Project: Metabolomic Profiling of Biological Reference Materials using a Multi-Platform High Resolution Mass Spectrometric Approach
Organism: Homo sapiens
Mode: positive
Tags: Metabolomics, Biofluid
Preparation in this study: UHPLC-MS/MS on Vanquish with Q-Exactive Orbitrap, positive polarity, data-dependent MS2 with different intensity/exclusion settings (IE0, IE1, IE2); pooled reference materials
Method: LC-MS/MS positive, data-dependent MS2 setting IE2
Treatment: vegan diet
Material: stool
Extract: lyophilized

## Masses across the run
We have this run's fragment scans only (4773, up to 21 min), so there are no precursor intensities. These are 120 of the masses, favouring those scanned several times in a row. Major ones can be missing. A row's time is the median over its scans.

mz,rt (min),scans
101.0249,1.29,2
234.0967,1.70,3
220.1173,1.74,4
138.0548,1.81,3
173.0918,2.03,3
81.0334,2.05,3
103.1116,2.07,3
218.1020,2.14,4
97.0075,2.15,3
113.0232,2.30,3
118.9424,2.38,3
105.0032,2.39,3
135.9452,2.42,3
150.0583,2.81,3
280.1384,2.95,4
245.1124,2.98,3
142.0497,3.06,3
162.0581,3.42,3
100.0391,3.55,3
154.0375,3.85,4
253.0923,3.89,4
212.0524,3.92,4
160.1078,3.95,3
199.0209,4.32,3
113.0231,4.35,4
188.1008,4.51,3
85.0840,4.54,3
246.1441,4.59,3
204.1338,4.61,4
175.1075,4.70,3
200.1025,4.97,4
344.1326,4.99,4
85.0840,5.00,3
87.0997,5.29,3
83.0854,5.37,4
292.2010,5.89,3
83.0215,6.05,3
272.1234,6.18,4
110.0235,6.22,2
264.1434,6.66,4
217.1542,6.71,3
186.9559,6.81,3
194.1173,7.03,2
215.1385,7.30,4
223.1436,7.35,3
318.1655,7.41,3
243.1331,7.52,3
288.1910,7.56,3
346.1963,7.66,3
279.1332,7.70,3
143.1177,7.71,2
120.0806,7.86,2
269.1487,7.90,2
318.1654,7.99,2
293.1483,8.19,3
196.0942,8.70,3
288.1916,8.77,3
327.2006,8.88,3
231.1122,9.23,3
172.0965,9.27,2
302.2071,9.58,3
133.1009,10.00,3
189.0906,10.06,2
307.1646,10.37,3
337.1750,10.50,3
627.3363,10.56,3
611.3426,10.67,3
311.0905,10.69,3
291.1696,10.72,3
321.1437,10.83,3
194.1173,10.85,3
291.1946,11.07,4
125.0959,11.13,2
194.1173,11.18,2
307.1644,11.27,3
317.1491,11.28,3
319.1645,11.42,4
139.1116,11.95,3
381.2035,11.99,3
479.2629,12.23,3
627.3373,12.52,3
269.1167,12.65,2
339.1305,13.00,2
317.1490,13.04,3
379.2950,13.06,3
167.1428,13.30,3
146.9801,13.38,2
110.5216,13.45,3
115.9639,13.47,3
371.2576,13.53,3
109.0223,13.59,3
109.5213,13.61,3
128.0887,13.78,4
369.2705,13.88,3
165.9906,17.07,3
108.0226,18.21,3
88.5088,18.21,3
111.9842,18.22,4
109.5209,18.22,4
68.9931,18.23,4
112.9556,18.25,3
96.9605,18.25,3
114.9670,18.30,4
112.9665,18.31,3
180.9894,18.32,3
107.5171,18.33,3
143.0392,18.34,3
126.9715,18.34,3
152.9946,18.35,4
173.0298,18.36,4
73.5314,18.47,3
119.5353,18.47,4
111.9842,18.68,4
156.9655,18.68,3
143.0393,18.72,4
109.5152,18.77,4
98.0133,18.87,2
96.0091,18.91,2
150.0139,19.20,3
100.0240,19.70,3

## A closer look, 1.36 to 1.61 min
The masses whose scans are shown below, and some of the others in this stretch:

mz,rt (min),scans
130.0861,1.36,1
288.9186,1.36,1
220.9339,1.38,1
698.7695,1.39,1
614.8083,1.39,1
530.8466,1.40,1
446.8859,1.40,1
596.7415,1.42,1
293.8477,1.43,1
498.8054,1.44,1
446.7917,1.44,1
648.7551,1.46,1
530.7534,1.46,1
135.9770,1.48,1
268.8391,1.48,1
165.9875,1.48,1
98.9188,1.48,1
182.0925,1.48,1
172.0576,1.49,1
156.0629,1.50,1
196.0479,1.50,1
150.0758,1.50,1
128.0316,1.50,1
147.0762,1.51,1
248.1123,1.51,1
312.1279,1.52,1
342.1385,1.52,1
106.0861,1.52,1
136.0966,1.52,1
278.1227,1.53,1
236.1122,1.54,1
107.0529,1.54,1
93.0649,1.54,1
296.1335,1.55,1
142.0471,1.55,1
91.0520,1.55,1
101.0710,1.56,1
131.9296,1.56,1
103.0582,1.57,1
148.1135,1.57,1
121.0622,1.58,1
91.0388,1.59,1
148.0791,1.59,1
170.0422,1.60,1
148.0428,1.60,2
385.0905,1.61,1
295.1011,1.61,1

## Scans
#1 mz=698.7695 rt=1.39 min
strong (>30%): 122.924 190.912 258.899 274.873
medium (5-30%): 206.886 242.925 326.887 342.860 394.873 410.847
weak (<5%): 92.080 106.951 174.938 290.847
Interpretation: Reads as inorganic or metal-containing ion. Confidence 0.80.

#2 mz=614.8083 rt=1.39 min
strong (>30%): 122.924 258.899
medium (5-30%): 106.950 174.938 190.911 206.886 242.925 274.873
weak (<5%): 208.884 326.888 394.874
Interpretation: Reads as inorganic or metal-containing ion. Confidence 0.80.

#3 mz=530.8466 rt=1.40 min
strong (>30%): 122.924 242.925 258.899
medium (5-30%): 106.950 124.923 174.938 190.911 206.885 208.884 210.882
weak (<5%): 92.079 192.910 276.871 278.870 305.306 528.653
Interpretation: Reads as inorganic or metal-containing ion. Confidence 0.80.

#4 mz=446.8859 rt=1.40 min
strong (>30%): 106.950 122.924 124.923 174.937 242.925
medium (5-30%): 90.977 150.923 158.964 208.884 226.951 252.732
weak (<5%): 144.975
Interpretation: Reads as inorganic or metal-containing ion. Confidence 0.80.

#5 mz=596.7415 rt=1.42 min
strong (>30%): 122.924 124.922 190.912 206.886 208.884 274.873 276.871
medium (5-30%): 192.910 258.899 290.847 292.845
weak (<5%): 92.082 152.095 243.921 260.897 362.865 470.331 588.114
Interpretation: Reads as inorganic or metal-containing ion. Confidence 0.80.

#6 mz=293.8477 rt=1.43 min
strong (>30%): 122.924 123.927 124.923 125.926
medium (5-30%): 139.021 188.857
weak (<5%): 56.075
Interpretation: Reads as inorganic or metal-containing ion. Confidence 0.80.

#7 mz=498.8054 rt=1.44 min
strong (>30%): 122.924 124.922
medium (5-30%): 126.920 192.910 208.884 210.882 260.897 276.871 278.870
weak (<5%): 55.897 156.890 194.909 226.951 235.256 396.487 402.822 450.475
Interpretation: Reads as inorganic or metal-containing ion. Confidence 0.65.

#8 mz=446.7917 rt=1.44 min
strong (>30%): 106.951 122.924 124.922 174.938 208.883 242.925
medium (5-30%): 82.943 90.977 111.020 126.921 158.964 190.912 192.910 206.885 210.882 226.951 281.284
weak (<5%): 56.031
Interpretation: Reads as inorganic or metal-containing ion. Confidence 0.65.

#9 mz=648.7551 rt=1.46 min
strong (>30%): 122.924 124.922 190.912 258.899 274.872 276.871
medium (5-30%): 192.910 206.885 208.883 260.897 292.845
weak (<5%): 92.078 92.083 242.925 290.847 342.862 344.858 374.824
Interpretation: Reads as inorganic or metal-containing ion. Confidence 0.65.

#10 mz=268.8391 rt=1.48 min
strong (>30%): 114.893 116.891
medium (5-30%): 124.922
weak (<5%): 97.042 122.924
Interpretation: Reads as inorganic or metal-containing ion. Confidence 0.65.

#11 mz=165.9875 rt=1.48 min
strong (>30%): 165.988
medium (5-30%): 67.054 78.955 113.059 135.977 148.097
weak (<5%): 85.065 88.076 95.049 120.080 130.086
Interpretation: Mass differences fit CH2O to 135.977. Formula: undetermined. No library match.

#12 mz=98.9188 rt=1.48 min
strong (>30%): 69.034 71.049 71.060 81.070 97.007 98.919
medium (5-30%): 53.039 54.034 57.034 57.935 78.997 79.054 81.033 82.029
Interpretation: Formula: undetermined. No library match.

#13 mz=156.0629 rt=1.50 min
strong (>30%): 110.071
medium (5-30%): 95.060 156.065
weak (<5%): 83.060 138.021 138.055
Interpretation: Best ion formula, uncertain: C5H11NNaO3+.

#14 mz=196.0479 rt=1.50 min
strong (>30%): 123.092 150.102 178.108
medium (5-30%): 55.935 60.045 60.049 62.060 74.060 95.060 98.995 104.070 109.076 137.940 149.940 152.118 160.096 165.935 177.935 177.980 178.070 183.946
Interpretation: Best ion formula, uncertain: C6H11KN3O2+. Another ion of the same compound would help confirm this.

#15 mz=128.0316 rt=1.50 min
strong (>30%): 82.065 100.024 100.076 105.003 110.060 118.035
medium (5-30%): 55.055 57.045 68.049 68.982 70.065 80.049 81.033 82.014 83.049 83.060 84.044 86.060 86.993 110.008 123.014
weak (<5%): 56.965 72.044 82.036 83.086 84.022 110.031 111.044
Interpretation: Composition C3H7NNaO3+; not identified further. Another ion of the same compound would help confirm this.

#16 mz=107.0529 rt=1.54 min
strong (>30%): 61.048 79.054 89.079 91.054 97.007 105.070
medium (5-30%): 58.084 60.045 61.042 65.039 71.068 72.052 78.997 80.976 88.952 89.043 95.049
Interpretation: Best ion formula, uncertain: C3H8NO3+. What was isolated is the M+1 isotope of that ion.

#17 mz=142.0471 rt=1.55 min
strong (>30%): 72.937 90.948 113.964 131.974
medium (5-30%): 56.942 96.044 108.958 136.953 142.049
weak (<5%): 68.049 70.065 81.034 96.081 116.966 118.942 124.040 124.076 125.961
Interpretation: Reads as inorganic or metal-containing ion. Confidence 0.80.

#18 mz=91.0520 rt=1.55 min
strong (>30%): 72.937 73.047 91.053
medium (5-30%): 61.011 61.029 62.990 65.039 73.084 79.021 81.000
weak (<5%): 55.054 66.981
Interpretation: Fragments with one fitting formula: 61.029 C2H5O2+. Formula: undetermined. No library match.

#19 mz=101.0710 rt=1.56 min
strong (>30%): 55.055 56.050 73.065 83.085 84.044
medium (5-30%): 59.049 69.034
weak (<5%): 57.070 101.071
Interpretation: Ion C4H9N2O+, likely [M+H]+ of C4H8N2O; structure open. Confidence 0.82.
Fragment ions:
101.071 precursor
84.044 C4H6NO+ loss of NH3
59.049 C3H7O+ loss of CH2N2
56.050 C3H6N+ loss of CH3NO

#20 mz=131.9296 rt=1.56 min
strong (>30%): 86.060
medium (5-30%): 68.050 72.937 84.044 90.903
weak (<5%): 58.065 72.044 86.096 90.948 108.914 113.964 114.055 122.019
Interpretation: Formula: undetermined. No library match.

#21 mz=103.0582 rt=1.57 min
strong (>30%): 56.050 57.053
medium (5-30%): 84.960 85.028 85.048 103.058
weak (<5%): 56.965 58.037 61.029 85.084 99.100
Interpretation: Composition C4H8NO2+; not identified further. What was isolated is the M+1 isotope of that ion.

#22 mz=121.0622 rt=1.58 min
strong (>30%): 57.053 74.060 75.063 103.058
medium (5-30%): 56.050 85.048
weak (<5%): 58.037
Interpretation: Best ion formula, uncertain: C6H10NaO+. Another ion of the same compound would help confirm this. Much of the strong signal is not assigned to this ion.

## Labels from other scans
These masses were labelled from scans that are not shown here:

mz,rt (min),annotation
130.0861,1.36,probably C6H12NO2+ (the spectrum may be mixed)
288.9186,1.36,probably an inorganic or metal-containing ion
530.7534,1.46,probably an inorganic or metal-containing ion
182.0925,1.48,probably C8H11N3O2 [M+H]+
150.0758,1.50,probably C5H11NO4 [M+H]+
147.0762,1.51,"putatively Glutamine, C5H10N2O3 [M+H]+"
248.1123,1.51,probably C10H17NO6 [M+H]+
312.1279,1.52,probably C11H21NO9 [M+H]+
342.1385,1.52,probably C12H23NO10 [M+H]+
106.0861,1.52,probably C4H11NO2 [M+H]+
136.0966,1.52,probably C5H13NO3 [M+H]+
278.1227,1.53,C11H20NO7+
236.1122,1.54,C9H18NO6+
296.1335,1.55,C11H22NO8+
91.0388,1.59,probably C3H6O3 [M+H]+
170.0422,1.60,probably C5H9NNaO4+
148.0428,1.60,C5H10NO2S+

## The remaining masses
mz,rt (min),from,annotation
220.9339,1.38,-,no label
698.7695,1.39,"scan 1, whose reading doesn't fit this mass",no label
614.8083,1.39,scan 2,probably an inorganic or metal-containing ion
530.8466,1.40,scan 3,probably an inorganic or metal-containing ion
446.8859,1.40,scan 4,probably an inorganic or metal-containing ion
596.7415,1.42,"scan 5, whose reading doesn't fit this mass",no label
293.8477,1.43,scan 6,probably an inorganic or metal-containing ion
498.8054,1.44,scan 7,probably an inorganic or metal-containing ion
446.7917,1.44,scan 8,probably an inorganic or metal-containing ion
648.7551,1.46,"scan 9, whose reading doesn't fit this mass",no label
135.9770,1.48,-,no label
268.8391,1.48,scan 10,probably an inorganic or metal-containing ion
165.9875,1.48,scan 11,no label
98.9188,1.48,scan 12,no label
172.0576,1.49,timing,probably [M+Na]+ of the molecule that gives 150.0758 (C5H11NO4)
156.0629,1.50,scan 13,tentatively C5H11NNaO3+
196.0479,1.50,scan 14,tentatively C6H11KN3O2+
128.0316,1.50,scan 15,probably C3H7NNaO3+
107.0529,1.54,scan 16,perhaps an isotope peak of C3H8NO3+
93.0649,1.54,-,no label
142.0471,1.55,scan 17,probably an inorganic or metal-containing ion
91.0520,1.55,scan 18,no label
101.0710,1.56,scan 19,probably C4H8N2O [M+H]+
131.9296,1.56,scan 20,no label
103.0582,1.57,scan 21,perhaps an isotope peak of C4H8NO2+
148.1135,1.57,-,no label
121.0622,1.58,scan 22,tentatively C6H10NaO+ (the spectrum may be mixed)
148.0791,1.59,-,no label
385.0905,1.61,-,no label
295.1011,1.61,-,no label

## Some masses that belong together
- At 1.50 min, 2 masses probably come from one molecule, C5H11NO4: 150.0758 [M+H]+ and 172.0576 [M+Na]+.